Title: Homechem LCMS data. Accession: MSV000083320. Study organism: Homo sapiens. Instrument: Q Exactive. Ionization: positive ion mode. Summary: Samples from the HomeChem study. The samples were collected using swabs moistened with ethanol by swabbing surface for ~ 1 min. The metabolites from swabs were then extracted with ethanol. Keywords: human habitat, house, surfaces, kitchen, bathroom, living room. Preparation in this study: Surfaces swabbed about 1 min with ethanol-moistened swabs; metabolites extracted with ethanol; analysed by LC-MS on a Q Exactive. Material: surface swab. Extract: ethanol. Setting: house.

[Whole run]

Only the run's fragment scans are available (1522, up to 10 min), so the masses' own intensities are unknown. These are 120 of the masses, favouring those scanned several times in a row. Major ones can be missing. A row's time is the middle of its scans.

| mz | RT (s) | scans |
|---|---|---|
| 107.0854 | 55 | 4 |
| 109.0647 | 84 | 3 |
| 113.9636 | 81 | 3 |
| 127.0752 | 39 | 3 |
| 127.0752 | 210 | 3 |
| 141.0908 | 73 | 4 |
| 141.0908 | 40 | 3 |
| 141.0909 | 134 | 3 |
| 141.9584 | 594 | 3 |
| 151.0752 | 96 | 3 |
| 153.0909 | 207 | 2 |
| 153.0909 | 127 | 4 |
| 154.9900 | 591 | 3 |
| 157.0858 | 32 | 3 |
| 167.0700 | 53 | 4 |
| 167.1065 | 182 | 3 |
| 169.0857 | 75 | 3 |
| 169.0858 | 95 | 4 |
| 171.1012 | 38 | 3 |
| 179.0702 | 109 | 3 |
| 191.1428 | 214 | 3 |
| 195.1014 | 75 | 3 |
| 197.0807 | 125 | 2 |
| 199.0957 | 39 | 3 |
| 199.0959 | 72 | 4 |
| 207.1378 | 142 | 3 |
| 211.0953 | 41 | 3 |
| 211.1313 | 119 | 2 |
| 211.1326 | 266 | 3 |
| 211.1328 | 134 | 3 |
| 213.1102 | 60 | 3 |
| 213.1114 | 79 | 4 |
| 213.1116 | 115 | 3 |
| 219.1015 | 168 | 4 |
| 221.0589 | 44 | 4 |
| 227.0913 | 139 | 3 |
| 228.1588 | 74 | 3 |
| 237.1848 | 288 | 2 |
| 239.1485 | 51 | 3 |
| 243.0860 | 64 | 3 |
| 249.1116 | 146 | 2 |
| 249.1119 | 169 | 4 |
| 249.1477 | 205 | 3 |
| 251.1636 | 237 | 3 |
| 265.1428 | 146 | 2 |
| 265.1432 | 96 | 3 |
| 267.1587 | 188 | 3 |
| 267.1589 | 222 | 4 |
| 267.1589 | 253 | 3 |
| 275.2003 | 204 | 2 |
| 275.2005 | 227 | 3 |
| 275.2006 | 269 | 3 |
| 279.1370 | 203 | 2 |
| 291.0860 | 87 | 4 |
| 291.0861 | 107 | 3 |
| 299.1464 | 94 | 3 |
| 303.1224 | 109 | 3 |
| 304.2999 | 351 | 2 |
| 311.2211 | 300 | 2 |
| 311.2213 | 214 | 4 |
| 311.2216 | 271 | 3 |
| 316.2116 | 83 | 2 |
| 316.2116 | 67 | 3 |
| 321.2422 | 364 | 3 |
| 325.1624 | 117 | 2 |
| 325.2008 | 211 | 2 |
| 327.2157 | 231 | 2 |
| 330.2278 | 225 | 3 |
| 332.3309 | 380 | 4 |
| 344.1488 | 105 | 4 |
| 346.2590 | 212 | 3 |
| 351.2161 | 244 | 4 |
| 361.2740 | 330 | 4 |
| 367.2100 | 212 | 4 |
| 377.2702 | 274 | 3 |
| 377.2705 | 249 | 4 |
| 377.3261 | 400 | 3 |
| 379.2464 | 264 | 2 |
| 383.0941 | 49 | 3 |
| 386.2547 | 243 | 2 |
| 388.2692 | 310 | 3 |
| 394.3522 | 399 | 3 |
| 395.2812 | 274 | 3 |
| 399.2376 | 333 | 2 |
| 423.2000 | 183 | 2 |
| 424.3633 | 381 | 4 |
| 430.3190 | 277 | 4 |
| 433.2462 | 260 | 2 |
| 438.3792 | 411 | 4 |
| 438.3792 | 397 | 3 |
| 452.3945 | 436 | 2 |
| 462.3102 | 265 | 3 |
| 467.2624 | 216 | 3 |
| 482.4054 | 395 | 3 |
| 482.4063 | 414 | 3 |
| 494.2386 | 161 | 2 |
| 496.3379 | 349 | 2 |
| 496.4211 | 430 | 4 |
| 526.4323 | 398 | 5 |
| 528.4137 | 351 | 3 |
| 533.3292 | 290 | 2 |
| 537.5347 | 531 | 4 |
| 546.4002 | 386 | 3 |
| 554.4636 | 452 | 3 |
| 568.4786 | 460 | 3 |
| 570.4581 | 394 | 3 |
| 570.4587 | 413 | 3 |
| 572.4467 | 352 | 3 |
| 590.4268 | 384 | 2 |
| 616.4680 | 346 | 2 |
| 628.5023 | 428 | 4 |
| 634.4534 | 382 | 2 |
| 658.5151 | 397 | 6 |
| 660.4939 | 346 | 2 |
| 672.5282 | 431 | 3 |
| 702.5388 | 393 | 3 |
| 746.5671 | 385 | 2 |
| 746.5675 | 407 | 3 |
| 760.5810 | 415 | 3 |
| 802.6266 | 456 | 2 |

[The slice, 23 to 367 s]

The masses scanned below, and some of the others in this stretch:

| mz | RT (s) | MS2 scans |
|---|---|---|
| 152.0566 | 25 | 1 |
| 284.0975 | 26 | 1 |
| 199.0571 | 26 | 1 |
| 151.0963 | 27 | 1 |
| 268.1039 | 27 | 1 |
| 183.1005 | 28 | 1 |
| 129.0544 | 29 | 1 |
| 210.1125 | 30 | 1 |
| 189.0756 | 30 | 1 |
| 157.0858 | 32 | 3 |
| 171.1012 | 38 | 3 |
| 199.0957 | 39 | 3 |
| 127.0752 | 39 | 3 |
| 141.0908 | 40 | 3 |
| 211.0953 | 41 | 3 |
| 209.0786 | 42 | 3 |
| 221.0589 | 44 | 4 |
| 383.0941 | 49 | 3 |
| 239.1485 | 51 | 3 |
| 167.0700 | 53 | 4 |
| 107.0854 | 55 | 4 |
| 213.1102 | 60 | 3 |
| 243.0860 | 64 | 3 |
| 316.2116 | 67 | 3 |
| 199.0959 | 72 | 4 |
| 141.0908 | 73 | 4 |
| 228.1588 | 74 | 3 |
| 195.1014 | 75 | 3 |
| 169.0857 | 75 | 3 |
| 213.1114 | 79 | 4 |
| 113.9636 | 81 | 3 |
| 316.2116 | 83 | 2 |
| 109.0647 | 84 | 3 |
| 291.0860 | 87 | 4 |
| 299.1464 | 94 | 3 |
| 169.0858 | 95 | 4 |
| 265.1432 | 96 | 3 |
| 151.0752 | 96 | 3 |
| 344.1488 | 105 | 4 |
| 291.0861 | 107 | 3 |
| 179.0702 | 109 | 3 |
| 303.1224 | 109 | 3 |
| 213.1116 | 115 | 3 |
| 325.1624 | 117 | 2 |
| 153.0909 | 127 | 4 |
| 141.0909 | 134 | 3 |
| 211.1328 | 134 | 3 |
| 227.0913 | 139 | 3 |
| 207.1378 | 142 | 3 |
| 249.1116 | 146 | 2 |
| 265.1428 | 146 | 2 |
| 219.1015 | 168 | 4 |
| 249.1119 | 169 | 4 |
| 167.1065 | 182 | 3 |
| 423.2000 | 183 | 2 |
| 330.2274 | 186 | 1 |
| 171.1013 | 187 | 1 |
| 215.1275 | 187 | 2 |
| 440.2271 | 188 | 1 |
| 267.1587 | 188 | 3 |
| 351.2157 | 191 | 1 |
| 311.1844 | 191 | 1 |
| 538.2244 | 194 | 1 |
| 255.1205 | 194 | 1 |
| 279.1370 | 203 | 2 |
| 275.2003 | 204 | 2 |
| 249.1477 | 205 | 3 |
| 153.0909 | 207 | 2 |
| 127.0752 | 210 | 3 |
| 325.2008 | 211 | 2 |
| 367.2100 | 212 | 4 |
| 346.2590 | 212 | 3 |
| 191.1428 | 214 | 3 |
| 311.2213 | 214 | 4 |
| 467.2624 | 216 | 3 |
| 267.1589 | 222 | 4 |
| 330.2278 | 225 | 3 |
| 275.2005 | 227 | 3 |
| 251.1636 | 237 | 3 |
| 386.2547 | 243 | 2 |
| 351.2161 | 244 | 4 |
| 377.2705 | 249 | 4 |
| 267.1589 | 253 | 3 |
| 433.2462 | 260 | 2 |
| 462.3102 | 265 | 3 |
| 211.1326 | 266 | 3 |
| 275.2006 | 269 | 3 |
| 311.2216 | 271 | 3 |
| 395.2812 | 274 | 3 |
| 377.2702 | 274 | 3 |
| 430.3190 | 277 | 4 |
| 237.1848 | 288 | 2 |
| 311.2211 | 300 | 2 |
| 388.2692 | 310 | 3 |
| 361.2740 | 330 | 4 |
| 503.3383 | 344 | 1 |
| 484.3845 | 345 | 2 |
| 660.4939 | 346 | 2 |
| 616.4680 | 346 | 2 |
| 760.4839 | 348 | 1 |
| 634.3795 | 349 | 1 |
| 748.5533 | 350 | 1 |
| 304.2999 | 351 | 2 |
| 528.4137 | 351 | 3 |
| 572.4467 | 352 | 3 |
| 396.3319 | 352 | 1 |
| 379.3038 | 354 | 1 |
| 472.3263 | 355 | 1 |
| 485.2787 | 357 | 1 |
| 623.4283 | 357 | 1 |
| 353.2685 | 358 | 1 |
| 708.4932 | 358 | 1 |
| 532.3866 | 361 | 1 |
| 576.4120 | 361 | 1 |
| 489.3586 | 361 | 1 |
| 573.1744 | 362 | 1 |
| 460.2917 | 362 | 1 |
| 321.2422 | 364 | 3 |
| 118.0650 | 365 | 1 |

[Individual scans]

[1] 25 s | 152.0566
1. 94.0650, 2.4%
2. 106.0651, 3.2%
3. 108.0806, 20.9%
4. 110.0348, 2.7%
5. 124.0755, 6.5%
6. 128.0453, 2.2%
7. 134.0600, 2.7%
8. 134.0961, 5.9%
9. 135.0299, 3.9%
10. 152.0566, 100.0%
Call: The ion is C5H6N5O+.

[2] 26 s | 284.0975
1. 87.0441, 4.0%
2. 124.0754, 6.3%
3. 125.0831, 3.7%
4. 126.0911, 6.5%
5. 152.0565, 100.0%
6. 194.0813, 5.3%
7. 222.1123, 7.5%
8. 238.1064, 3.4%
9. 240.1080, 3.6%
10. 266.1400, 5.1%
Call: Tentatively Guanosine, Nc1nc2c(ncn2C2OC(CO)C(O)C2O)c(=O)[nH]1 or a related isomer (C10H13N5O5, [M+H]+).
Peak formulas, by exact mass: 152.0565 C5H6N5O+; 126.0911 C7H12NO+; 124.0754 C7H10NO+; 87.0441 C4H7O2+
Possible structures for C10H13N5O5 [M+H]+ (probability): Guanosine, Nc1nc2c(ncn2C2OC(CO)C(O)C2O)c(=O)[nH]1 0.37; something else 0.63

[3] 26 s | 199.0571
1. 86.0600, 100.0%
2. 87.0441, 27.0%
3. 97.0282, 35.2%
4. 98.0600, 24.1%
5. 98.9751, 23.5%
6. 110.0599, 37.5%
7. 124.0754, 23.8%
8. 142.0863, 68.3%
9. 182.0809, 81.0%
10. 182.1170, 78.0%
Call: Small ions: 87.0441 C4H7O2+. No formula scored well. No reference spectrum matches.

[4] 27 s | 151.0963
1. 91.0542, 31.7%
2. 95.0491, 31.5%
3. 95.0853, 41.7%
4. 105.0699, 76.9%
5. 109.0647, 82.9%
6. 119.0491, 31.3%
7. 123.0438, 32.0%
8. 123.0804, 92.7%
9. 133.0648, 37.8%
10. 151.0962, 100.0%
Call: Best ion formula, uncertain: C6H15O4+.

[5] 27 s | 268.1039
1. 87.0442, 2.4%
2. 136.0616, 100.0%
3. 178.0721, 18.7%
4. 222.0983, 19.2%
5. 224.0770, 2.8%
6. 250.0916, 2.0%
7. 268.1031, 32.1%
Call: Tentatively Adenosine, Nc1ncnc2c1ncn2C1OC(CO)C(O)C1O (C10H13N5O4, [M+H]+).
Peak formulas, by exact mass: 268.1031 C10H14N5O4+ precursor; 222.0983 C9H12N5O2+ loss of CH2O2; 178.0721 C7H8N5O+ loss of C3H6O3; 136.0616 C5H6N5+
Possible structures for C10H13N5O4 [M+H]+ (probability): Adenosine, Nc1ncnc2c1ncn2C1OC(CO)C(O)C1O 0.68; something else 0.32

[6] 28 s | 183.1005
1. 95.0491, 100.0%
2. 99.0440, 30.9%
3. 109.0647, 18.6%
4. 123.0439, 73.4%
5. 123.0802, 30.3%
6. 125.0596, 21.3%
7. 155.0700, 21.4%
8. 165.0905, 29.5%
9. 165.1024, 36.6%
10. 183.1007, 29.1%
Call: Likely formula C10H14O3 ([M+H]+, ion C10H15O3+).
Peak formulas, by exact mass: 183.1007 C10H15O3+ precursor; 165.0905 C10H13O2+ loss of H2O; 155.0700 C8H11O3+ loss of C2H4; 125.0596 C7H9O2+ loss of C3H6O; 123.0802 C8H11O+ loss of C2H4O2; 123.0439 C7H7O2+ loss of C3H8O; 109.0647 C7H9O+ loss of C3H6O2; 99.0440 C5H7O2+ loss of C5H8O; 95.0491 C6H7O+ loss of C4H8O2

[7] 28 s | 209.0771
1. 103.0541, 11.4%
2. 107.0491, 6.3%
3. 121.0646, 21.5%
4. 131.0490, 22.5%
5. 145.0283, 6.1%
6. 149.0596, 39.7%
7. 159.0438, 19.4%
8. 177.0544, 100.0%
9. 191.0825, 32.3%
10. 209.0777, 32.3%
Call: No formula scored well. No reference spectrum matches.

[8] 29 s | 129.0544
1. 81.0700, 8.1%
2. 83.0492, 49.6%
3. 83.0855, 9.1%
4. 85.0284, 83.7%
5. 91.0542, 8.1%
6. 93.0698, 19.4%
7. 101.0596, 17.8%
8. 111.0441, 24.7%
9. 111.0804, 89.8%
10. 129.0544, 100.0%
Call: The ion is C6H9O3+.
Peak formulas, by exact mass: 129.0544 C6H9O3+ precursor; 111.0441 C6H7O2+ loss of H2O; 101.0596 C5H9O2+ loss of CO; 85.0284 C4H5O2+ loss of C2H4O; 83.0492 C5H7O+ loss of CH2O2

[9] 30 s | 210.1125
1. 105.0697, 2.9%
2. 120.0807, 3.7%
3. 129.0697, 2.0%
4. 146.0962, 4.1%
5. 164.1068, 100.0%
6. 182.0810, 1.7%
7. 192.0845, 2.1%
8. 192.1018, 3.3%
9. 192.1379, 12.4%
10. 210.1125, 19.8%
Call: Tentatively 2-(2-hydroxyethylamino)-3-phenylpropanoic acid, O=C(O)C(Cc1ccccc1)NCCO (C11H15NO3, [M+H]+). Likely class: Carboxylic acids and derivatives.
Peak formulas, by exact mass: 210.1125 C11H16NO3+ precursor; 164.1068 C10H14NO+ loss of CH2O2; 146.0962 C10H12N+ loss of CH2O2 + H2O
Possible structures for C11H15NO3 [M+H]+ (probability): 2-(2-hydroxyethylamino)-3-phenylpropanoic acid, O=C(O)C(Cc1ccccc1)NCCO 0.68; something else 0.32

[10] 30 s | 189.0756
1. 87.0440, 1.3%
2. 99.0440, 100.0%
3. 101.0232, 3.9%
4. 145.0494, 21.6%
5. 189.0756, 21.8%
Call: Best ion formula, uncertain: C8H13O5+.
Peak formulas, by exact mass: 189.0756 C8H13O5+ precursor; 145.0494 C6H9O4+ loss of C2H4O; 99.0440 C5H7O2+ loss of C3H6O3

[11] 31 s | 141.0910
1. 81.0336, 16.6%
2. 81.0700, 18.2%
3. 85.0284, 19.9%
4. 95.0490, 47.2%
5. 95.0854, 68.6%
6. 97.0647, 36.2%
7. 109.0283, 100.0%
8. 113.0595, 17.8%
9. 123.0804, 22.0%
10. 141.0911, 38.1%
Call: The ion is C8H13O2+.
Peak formulas, by exact mass: 141.0911 C8H13O2+ precursor; 123.0804 C8H11O+ loss of H2O; 113.0595 C6H9O2+ loss of C2H4; 97.0647 C6H9O+ loss of C2H4O; 95.0854 C7H11+ loss of CH2O2; 95.0490 C6H7O+ loss of C2H6O; 85.0284 C4H5O2+ loss of C4H8; 81.0700 C6H9+ loss of C2H4O2; 81.0336 C5H5O+ loss of C3H8O

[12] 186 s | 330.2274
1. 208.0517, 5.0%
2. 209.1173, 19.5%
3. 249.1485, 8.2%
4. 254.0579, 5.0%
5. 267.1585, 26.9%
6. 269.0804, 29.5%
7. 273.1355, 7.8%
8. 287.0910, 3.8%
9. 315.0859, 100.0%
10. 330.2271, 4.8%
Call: The ion is C17H32NO5+. This scan alone may not settle the call. Some main peaks are unassigned, so the spectrum may be mixed.

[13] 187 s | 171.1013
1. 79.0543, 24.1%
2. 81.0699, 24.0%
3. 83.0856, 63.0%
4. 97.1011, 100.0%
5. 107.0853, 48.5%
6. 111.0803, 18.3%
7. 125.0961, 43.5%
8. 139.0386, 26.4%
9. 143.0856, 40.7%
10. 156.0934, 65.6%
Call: Likely formula C9H14O3 ([M+H]+, ion C9H15O3+).
Peak formulas, by exact mass: 125.0961 C8H13O+ loss of CH2O2; 111.0803 C7H11O+ loss of C2H4O2; 107.0853 C8H11+ loss of CH2O2 + H2O; 97.1011 C7H13+ loss of C2H2O3; 83.0856 C6H11+ loss of C3H4O3; 81.0699 C6H9+ loss of C3H6O3; 79.0543 C6H7+ loss of C3H8O3

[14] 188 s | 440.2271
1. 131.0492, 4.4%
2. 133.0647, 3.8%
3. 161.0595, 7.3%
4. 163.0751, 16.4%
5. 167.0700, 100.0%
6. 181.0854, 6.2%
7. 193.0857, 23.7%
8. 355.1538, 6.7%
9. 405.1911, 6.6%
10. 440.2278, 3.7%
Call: Tentatively 5,5'-Dimethoxysecoisolariciresinol, COc1cc(CC(CO)C(CO)Cc2cc(OC)c(O)c(OC)c2)cc(OC)c1O (C22H30O8, [M+NH4]+).
Peak formulas, by exact mass: 440.2278 C22H34NO8+ precursor; 405.1911 C22H29O7+ loss of H2O + NH3; 355.1538 C21H23O5+; 193.0857 C11H13O3+; 181.0854 C10H13O3+; 167.0700 C9H11O3+; 163.0751 C10H11O2+; 161.0595 C10H9O2+; 131.0492 C9H7O+
Possible structures for C22H30O8 [M+NH4]+ (probability): 5,5'-Dimethoxysecoisolariciresinol, COc1cc(CC(CO)C(CO)Cc2cc(OC)c(O)c(OC)c2)cc(OC)c1O 0.54; something else 0.46

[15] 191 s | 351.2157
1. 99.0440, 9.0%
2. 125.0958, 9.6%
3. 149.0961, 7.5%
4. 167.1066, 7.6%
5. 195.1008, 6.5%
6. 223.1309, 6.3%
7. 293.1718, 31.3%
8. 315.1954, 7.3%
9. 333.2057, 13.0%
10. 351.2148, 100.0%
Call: The ion is C20H31O5+.
Peak formulas, by exact mass: 351.2148 C20H31O5+ precursor; 333.2057 C20H29O4+ loss of H2O; 315.1954 C20H27O3+ loss of 2 H2O; 195.1008 C11H15O3+; 167.1066 C10H15O2+; 149.0961 C10H13O+; 125.0958 C8H13O+; 99.0440 C5H7O2+

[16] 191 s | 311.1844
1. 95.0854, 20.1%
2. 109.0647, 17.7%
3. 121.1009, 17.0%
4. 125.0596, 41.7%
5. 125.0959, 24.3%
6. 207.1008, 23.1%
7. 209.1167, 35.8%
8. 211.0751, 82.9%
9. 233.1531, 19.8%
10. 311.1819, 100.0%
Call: Probably not a sample metabolite as such: calcium adduct ion, CaC11H31N2O5+.

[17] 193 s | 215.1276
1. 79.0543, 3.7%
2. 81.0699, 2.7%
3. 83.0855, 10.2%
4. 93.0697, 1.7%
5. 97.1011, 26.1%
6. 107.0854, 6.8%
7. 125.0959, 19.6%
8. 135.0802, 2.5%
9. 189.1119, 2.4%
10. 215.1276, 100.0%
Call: Tentatively Ethylene azelate, O=C1CCCCCCCC(=O)OCCO1 (C11H18O4, [M+H]+).
Peak formulas, by exact mass: 215.1276 C11H19O4+ precursor; 189.1119 C9H17O4+ loss of C2H2; 135.0802 C9H11O+; 125.0959 C8H13O+ loss of C3H6O3; 107.0854 C8H11+; 97.1011 C7H13+; 93.0697 C7H9+; 83.0855 C6H11+; 81.0699 C6H9+; 79.0543 C6H7+
Possible structures (probability): Ethylene azelate, O=C1CCCCCCCC(=O)OCCO1 as [M+H]+ 0.52; 9-(2-hydroxyethoxy)-9-oxononanoic acid, O=C(O)CCCCCCCC(=O)OCCO as [M+H-H2O]+ (in silico) 0.05; something else 0.43

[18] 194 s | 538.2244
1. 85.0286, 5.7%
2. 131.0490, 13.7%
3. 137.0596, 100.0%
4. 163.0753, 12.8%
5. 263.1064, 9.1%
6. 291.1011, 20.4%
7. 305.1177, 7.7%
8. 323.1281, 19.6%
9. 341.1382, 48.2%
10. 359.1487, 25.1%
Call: Small ions: 85.0286 C4H5O2+. Ranked ion formulas (unconfirmed): C30H36NO6S+, score 0.37. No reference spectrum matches.

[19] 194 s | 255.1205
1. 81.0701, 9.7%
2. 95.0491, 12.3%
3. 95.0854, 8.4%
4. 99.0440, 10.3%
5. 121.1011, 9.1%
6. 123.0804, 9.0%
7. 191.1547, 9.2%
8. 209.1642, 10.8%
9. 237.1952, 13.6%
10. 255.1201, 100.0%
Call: Best ion formula, uncertain: C11H20NaO5+. Another ion of the same compound would help confirm this.
Peak formulas, by exact mass: 255.1201 C11H20NaO5+ precursor; 123.0804 C8H11O+; 121.1011 C9H13+; 99.0440 C5H7O2+; 95.0854 C7H11+; 95.0491 C6H7O+; 81.0701 C6H9+

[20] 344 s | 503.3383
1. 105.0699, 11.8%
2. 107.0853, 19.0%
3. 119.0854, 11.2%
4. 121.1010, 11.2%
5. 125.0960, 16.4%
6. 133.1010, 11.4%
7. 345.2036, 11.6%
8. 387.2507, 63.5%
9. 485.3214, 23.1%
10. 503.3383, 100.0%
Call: Best ion formula, uncertain: C30H47O6+. This scan alone may not settle the call.
Peak formulas, by exact mass: 503.3383 C30H47O6+ precursor; 133.1010 C10H13+; 125.0960 C8H13O+; 121.1010 C9H13+; 119.0854 C9H11+; 107.0853 C8H11+; 105.0699 C8H9+

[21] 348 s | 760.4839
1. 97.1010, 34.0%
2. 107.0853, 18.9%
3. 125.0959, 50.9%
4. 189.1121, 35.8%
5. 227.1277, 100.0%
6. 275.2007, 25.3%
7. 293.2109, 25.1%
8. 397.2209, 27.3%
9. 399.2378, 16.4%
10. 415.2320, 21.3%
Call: Likely formula C39H66O13 ([M+NH4]+, ion C39H70NO13+).
Peak formulas, by exact mass: 415.2320 C21H35O8+; 399.2378 C21H35O7+; 397.2209 C21H33O7+; 293.2109 C18H29O3+; 275.2007 C18H27O2+; 227.1277 C12H19O4+; 189.1121 C9H17O4+; 125.0959 C8H13O+; 107.0853 C8H11+; 97.1010 C7H13+

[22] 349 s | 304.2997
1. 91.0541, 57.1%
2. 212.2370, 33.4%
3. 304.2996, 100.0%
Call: [M]+ of C21H38N: Benzododecinium, CCCCCCCCCCCC[N+](C)(C)Cc1ccccc1, or an isomer much like it.
Peak formulas, by exact mass: 304.2996 C21H38N+ precursor; 212.2370 C14H30N+ loss of C7H8; 91.0541 C7H7+

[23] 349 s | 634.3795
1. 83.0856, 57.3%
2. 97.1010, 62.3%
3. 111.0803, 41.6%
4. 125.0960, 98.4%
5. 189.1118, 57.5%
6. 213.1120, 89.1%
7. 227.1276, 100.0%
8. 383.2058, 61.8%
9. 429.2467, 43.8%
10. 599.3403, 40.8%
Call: Likely formula C31H52O12 ([M+NH4]+, ion C31H56NO12+).
Peak formulas, by exact mass: 599.3403 C31H51O11+ loss of H2O + NH3; 429.2467 C22H37O8+; 383.2058 C20H31O7+; 227.1276 C12H19O4+; 213.1120 C11H17O4+; 189.1118 C9H17O4+; 125.0960 C8H13O+; 111.0803 C7H11O+; 97.1010 C7H13+; 83.0856 C6H11+

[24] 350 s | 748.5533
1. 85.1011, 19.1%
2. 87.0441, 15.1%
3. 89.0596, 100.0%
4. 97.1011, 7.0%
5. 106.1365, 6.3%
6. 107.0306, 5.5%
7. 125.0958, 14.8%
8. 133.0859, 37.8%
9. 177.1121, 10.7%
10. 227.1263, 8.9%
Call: Small ions: 133.0859 C6H13O3+, 125.0958 C8H13O+, 97.1011 C7H13+, 89.0596 C4H9O2+, 87.0441 C4H7O2+, 85.1011 C6H13+. No formula scored well. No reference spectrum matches.

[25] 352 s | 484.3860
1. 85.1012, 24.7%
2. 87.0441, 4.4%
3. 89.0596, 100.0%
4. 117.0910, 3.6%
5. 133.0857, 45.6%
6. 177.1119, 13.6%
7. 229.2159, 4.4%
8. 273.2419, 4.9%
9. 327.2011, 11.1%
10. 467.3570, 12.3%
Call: Tentatively CCCCCCCCCCOCCOCCOCCOCCOCCOCCOCCO or a related isomer (C24H50O8, [M+NH4]+).
Peak formulas, by exact mass: 467.3570 C24H51O8+ loss of NH3; 327.2011 C14H31O8+; 229.2159 C14H29O2+; 177.1119 C8H17O4+; 133.0857 C6H13O3+; 89.0596 C4H9O2+; 87.0441 C4H7O2+; 85.1012 C6H13+

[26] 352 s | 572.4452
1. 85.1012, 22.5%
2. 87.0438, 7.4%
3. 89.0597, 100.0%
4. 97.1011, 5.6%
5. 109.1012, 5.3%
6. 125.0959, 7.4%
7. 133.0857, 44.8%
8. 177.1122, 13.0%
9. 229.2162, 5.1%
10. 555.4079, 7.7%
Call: Small ions: 133.0857 C6H13O3+, 125.0959 C8H13O+, 109.1012 C8H13+, 97.1011 C7H13+, 89.0597 C4H9O2+, 87.0438 C4H7O2+, 85.1012 C6H13+. No formula scored well. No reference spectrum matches.

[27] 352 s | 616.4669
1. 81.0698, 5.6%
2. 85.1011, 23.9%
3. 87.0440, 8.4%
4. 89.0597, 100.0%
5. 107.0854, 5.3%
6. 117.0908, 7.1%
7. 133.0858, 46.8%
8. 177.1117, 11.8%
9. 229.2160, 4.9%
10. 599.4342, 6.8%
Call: Small ions: 133.0858 C6H13O3+, 117.0908 C6H13O2+, 107.0854 C8H11+, 89.0597 C4H9O2+, 87.0440 C4H7O2+, 85.1011 C6H13+, 81.0698 C6H9+. No formula scored well. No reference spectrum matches.

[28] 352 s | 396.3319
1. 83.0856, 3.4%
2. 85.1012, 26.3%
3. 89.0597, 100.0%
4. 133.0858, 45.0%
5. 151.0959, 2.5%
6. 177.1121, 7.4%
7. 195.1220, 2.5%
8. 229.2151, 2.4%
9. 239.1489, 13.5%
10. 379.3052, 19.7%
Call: Tentatively 2-[2-[2-[2-(2-decoxyethoxy)ethoxy]ethoxy]ethoxy]ethanol, CCCCCCCCCCOCCOCCOCCOCCOCCO or a related isomer (C20H42O6, [M+NH4]+).
Peak formulas, by exact mass: 379.3052 C20H43O6+ loss of NH3; 239.1489 C10H23O6+; 177.1121 C8H17O4+; 133.0858 C6H13O3+; 89.0597 C4H9O2+; 85.1012 C6H13+

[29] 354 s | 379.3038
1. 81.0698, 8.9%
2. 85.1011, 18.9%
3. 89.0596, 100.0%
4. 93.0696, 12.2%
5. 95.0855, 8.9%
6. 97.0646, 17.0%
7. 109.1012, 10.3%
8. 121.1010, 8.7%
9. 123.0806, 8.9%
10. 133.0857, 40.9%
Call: Elutes with scan 28, and together they fit one molecule, C20H42O6, as [M+NH4]+ there and [M+H]+ here. Tentatively 2-[2-[2-[2-(2-decoxyethoxy)ethoxy]ethoxy]ethoxy]ethanol, CCCCCCCCCCOCCOCCOCCOCCOCCO or a related isomer (C20H42O6, [M+H]+).
Peak formulas, by exact mass: 133.0857 C6H13O3+; 123.0806 C8H11O+; 121.1010 C9H13+; 109.1012 C8H13+; 97.0646 C6H9O+; 95.0855 C7H11+; 93.0696 C7H9+; 89.0596 C4H9O2+; 85.1011 C6H13+; 81.0698 C6H9+

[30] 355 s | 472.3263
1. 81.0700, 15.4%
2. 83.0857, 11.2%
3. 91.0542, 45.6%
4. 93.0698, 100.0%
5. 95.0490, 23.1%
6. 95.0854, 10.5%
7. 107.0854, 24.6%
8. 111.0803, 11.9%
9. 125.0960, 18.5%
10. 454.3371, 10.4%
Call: Best ion formula, uncertain: C25H46NO7+.
Peak formulas, by exact mass: 125.0960 C8H13O+; 111.0803 C7H11O+; 107.0854 C8H11+; 95.0854 C7H11+; 95.0490 C6H7O+; 93.0698 C7H9+; 91.0542 C7H7+; 83.0857 C6H11+; 81.0700 C6H9+

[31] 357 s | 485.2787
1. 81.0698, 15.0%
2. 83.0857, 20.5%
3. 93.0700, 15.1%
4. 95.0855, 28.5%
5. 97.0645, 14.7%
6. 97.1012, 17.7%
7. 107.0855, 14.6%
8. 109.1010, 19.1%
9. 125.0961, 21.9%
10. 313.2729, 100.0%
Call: Ranked ion formulas (unconfirmed): C22H47O7P2+, score 0.57. Top candidate: [M+H]+ of C22H46O7P2. Under C22H47O7P2+: assigned ions: 313.2729 C19H37O3+, 125.0961 C8H13O+, 109.1010 C8H13+, 107.0855 C8H11+, 97.1012 C7H13+, 97.0645 C6H9O+, 95.0855 C7H11+, 93.0700 C7H9+, 83.0857 C6H11+, 81.0698 C6H9+. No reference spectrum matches.

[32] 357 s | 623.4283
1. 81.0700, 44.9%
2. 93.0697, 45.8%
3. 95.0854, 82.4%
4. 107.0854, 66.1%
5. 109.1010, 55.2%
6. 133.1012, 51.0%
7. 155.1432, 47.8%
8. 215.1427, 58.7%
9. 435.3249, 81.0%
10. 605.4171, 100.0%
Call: Precursor loses H2O to 605.4171. Ranked ion formulas (unconfirmed): C37H60NaO6+, score 0.52. Top candidate: [M+Na]+ of C37H60O6. Under C37H60NaO6+: assigned ions: 605.4171 C37H58NaO5+, 435.3249 C30H43O2+, 215.1427 C15H19O+, 155.1432 C10H19O+, 133.1012 C10H13+, 109.1010 C8H13+, 107.0854 C8H11+, 95.0854 C7H11+, 93.0697 C7H9+, 81.0700 C6H9+. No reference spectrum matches.

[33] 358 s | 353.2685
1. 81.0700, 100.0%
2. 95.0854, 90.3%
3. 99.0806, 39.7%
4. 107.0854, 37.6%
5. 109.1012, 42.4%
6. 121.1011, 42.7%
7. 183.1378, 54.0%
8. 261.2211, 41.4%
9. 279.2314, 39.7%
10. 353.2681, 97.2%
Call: A weak lead: MG 18:2;O, C21H38O5, [M+H-H2O]+.
Peak formulas, by exact mass: 353.2681 C21H37O4+ precursor; 279.2314 C18H31O2+ loss of C3H6O2; 261.2211 C18H29O+ loss of C3H8O3; 183.1378 C11H19O2+; 121.1011 C9H13+; 109.1012 C8H13+; 107.0854 C8H11+; 99.0806 C6H11O+; 95.0854 C7H11+; 81.0700 C6H9+

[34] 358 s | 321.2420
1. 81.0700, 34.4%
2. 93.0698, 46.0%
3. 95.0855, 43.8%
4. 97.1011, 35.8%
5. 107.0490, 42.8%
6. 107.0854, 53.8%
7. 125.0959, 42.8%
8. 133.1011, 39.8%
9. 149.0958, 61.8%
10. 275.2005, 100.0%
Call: A weak lead: FA 18:4;O ethyl ester, C20H32O3, [M+H]+.
Peak formulas, by exact mass: 275.2005 C18H27O2+ loss of C2H6O; 149.0958 C10H13O+; 133.1011 C10H13+; 125.0959 C8H13O+; 107.0854 C8H11+; 107.0490 C7H7O+; 97.1011 C7H13+; 95.0855 C7H11+; 93.0698 C7H9+; 81.0700 C6H9+

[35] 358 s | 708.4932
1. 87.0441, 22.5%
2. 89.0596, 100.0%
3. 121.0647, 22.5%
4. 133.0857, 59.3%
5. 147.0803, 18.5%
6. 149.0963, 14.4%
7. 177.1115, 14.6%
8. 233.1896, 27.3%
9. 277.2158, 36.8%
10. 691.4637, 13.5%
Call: Small ions: 149.0963 C10H13O+, 133.0857 C6H13O3+, 121.0647 C8H9O+, 89.0596 C4H9O2+, 87.0441 C4H7O2+. No formula scored well. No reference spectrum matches.

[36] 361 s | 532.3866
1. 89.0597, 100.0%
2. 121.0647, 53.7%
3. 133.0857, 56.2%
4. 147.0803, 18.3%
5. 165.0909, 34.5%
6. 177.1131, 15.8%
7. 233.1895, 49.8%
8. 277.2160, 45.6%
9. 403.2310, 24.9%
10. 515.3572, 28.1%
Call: Likely CC(C)(C)CC(C)(C)c1ccc(OCCOCCOCCOCCOCCOCCOCCO)cc1 (C28H50O8, [M+NH4]+). Likely class: Benzene and substituted derivatives.
Peak formulas, by exact mass: 515.3572 C28H51O8+ loss of NH3; 403.2310 C20H35O8+ (*c1ccc(OCCOCCOCCOCCOCCOCCOCCO)cc1); 277.2160 C18H29O2+ (*CCOCCOc1ccc(C(C)(C)CC(C)(C)C)cc1); 233.1895 C16H25O+ (*CCOc1ccc(C(C)(C)CC(C)(C)C)cc1); 165.0909 C10H13O2+; 147.0803 C10H11O+; 121.0647 C8H9O+
Possible structures for C28H50O8 [M+NH4]+ (probability): CC(C)(C)CC(C)(C)c1ccc(OCCOCCOCCOCCOCCOCCOCCO)cc1 0.71; something else 0.29

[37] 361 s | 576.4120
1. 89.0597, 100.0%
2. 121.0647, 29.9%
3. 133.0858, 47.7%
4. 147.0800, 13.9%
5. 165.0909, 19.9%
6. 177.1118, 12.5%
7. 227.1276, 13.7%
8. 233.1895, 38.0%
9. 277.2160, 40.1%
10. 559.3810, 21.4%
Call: Tentatively CCCCCCCCc1ccc(OCCOCCOCCOCCOCCOCCOCCOCCO)cc1 or a related isomer (C30H54O9, [M+NH4]+).
Peak formulas, by exact mass: 277.2160 C18H29O2+; 233.1895 C16H25O+; 227.1276 C12H19O4+; 177.1118 C8H17O4+; 165.0909 C10H13O2+; 147.0800 C10H11O+; 133.0858 C6H13O3+; 121.0647 C8H9O+; 89.0597 C4H9O2+

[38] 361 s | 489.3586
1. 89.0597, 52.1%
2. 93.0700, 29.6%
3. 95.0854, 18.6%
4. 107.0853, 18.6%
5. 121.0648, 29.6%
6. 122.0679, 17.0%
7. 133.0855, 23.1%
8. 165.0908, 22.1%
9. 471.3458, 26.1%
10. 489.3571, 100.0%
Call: Best ion formula, uncertain: C30H49O5+. This scan alone may not settle the call.
Peak formulas, by exact mass: 489.3571 C30H49O5+ precursor; 471.3458 C30H47O4+ loss of H2O; 165.0908 C10H13O2+; 121.0648 C8H9O+; 107.0853 C8H11+; 95.0854 C7H11+; 93.0700 C7H9+
Possible structures (probability): Pseudodehydrothyrsiferol, C=C(CCC(O)C1(C)CCC(C(C)(C)O)O1)C1CCC2OC(C3(C)CCC(C(C)(C)O)O3)CCC2(C)O1 as [M+H-2H2O]+ 0.04; CC(C)(O)C1CCC(C)(C2CCC(C)(C3CCC(C4(C)CCC(C5(C)CCC(C(C)(C)O)O5)O4)O3)O2)O1 as [M+H-2H2O]+ 0.04; C=C(C)C1CCC(C)(C2CCC3(C)OC(C(=C)CCC(O)C4(C)CCC(C(C)(C)O)O4)CCC3O2)O1 as [M+H-H2O]+ 0.03; something else 0.89

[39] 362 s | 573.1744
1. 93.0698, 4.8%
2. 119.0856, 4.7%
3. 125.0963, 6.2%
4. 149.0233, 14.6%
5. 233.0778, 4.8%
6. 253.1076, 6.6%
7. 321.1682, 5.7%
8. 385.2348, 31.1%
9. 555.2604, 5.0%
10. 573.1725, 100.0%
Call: Small ions: 125.0963 C8H13O+, 119.0856 C9H11+, 93.0698 C7H9+. No formula scored well. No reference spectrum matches.

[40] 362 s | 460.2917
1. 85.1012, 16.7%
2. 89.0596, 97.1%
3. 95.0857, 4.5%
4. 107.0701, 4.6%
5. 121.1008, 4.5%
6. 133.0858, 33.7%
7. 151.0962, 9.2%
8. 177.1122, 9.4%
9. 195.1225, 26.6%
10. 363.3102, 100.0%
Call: [M+NH4]+ of C20H42O8S; probably CCCCCCCCCCCCOCCOCCOCCOCCOS(=O)(=O)O or a near isomer.
Peak formulas, by exact mass: 363.3102 C20H43O5+ loss of H3NO3S; 195.1225 C8H19O5+; 177.1122 C8H17O4+; 151.0962 C6H15O4+; 133.0858 C6H13O3+; 121.1008 C9H13+; 107.0701 C4H11O3+; 95.0857 C7H11+; 89.0596 C4H9O2+; 85.1012 C6H13+

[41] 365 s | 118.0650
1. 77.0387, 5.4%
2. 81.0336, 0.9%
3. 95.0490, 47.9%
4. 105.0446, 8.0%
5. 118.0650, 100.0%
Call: Best ion formula, uncertain: C8H8N+.

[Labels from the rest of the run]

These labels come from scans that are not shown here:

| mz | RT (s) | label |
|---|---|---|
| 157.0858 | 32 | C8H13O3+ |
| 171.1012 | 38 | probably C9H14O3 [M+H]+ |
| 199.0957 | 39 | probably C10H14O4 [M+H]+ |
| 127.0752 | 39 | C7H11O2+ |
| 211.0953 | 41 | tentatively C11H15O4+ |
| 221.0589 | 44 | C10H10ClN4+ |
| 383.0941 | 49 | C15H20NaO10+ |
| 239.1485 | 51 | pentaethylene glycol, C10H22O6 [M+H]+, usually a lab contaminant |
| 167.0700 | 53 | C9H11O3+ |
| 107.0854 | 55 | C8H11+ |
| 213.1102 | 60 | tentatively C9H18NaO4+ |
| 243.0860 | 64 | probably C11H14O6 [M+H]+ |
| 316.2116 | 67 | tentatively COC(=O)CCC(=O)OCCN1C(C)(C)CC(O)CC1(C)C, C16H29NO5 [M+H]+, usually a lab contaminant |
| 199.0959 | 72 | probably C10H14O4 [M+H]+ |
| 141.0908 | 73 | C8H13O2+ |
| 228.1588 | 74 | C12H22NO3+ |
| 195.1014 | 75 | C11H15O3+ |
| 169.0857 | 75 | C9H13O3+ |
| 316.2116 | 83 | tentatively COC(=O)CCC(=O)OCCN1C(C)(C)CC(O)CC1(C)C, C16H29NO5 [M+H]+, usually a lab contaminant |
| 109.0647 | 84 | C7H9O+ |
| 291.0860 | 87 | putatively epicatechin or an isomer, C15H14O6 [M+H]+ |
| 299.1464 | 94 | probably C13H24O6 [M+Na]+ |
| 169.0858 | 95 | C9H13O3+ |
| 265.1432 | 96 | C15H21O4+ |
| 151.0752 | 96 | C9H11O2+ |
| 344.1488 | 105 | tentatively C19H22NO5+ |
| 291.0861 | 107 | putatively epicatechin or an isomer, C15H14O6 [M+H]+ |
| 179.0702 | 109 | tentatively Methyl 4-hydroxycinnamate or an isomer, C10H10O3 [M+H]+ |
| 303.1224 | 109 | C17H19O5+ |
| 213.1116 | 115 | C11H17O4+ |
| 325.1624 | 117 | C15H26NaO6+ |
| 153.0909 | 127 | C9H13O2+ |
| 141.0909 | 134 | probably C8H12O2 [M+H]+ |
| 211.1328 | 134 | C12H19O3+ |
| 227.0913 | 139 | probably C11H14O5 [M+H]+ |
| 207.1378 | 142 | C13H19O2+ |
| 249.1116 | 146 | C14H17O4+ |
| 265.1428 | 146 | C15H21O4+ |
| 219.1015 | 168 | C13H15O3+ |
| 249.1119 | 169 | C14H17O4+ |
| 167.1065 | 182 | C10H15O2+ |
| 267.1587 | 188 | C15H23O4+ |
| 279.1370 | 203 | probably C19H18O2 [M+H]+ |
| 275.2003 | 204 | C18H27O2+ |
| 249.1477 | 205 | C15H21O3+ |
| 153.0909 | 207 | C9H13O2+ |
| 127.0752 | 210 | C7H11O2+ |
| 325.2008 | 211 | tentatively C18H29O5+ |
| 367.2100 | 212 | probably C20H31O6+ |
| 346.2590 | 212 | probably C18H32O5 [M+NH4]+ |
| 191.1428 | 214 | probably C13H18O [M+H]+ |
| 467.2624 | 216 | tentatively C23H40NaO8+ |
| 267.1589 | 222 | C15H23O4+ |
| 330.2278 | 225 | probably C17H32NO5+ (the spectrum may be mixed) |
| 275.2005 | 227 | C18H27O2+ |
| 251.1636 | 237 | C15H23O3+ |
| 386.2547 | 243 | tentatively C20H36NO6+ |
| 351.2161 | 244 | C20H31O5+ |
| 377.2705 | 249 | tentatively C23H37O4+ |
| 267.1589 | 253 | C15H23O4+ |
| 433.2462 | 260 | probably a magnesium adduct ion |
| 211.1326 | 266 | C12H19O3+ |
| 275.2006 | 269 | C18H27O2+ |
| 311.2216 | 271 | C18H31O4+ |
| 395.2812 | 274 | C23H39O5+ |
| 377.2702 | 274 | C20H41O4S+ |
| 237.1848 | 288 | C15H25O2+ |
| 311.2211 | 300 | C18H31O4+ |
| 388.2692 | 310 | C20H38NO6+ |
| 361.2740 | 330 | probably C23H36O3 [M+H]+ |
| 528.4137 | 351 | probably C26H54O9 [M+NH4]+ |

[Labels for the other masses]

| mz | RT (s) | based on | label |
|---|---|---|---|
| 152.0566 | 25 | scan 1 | probably C5H6N5O+ |
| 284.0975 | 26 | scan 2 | tentatively Guanosine or an isomer, C10H13N5O5 [M+H]+ |
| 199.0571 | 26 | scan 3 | no label |
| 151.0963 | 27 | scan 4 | tentatively C6H15O4+ |
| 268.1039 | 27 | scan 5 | tentatively Adenosine, C10H13N5O4 [M+H]+ |
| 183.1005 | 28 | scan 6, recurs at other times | probably C10H14O3 [M+H]+ (perhaps background, or a peak's tail) |
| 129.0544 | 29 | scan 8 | C6H9O3+ |
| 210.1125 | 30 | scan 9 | tentatively 2-(2-hydroxyethylamino)-3-phenylpropanoic acid, C11H15NO3 [M+H]+ |
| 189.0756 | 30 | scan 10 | tentatively C8H13O5+ |
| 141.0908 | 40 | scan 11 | C8H13O2+ |
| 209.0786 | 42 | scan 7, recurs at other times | no label (perhaps background, or a peak's tail) |
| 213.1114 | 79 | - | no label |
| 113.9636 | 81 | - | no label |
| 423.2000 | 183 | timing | probably [M+H]+ of the molecule that gives 440.2271 (tentatively 5,5'-Dimethoxysecoisolariciresinol) |
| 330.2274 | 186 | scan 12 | probably C17H32NO5+ (the spectrum may be mixed) |
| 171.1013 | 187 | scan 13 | probably C9H14O3 [M+H]+ |
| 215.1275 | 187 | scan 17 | tentatively Ethylene azelate, C11H18O4 [M+H]+, usually a lab contaminant |
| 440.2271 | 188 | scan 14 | tentatively 5,5'-Dimethoxysecoisolariciresinol, C22H30O8 [M+NH4]+ |
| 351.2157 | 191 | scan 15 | C20H31O5+ |
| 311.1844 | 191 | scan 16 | probably a calcium adduct ion |
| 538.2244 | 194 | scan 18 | no label |
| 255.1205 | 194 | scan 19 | tentatively C11H20NaO5+ |
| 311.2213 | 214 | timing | probably [M+H-H2O]+ of the molecule that gives 346.2590 (C18H32O5) |
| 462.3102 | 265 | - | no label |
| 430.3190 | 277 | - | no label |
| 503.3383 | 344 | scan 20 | tentatively C30H47O6+ |
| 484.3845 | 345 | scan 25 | tentatively CCCCCCCCCCOCCOCCOCCOCCOCCOCCOCCO or an isomer, C24H50O8 [M+NH4]+, usually a lab contaminant |
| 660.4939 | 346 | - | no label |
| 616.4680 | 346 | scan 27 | no label |
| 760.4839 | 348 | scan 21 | probably C39H66O13 [M+NH4]+ |
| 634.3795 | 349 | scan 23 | probably C31H52O12 [M+NH4]+ |
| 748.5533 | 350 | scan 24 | no label |
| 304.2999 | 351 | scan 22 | Benzododecinium or an isomer, C21H38N [M]+, usually a lab contaminant |
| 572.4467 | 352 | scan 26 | no label |
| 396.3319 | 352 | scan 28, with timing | probably [M+NH4]+ of the molecule that gives 379.3038 (C20H42O6), usually a lab contaminant |
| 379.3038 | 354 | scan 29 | tentatively 2-[2-[2-[2-(2-decoxyethoxy)ethoxy]ethoxy]ethoxy]ethanol or an isomer, C20H42O6 [M+H]+, usually a lab contaminant |
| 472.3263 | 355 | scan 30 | tentatively C25H46NO7+ |
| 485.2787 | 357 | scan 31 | no label |
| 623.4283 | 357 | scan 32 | no label |
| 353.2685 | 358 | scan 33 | tentatively MG 18:2;O, C21H38O5 [M+H-H2O]+ |
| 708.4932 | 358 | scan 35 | no label |
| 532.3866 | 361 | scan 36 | likely CC(C)(C)CC(C)(C)c1ccc(OCCOCCOCCOCCOCCOCCOCCO)cc1, C28H50O8 [M+NH4]+, usually a lab contaminant |
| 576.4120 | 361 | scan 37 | tentatively CCCCCCCCc1ccc(OCCOCCOCCOCCOCCOCCOCCOCCO)cc1 or an isomer, C30H54O9 [M+NH4]+, usually a lab contaminant |
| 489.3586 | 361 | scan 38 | tentatively C30H49O5+ |
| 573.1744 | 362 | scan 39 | no label |
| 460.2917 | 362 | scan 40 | likely CCCCCCCCCCCCOCCOCCOCCOCCOS(=O)(=O)O or an isomer, C20H42O8S [M+NH4]+, usually a lab contaminant |
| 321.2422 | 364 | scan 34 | tentatively FA 18:4;O ethyl ester, C20H32O3 [M+H]+ |
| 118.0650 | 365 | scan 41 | tentatively C8H8N+ |

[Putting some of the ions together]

- At 188 s, 2 masses probably come from one molecule, tentatively 5,5'-Dimethoxysecoisolariciresinol (C22H30O8): 440.2271 [M+NH4]+ and 423.2000 [M+H]+.
- At 212 s, 2 masses probably come from one molecule, C18H32O5: 346.2590 [M+NH4]+ and 311.2213 [M+H-H2O]+.
- At 354 s, 2 masses probably come from one molecule, tentatively 2-[2-[2-[2-(2-decoxyethoxy)ethoxy]ethoxy]ethoxy]ethanol or an isomer (C20H42O6), usually a lab contaminant: 379.3038 [M+H]+ and 396.3319 [M+NH4]+.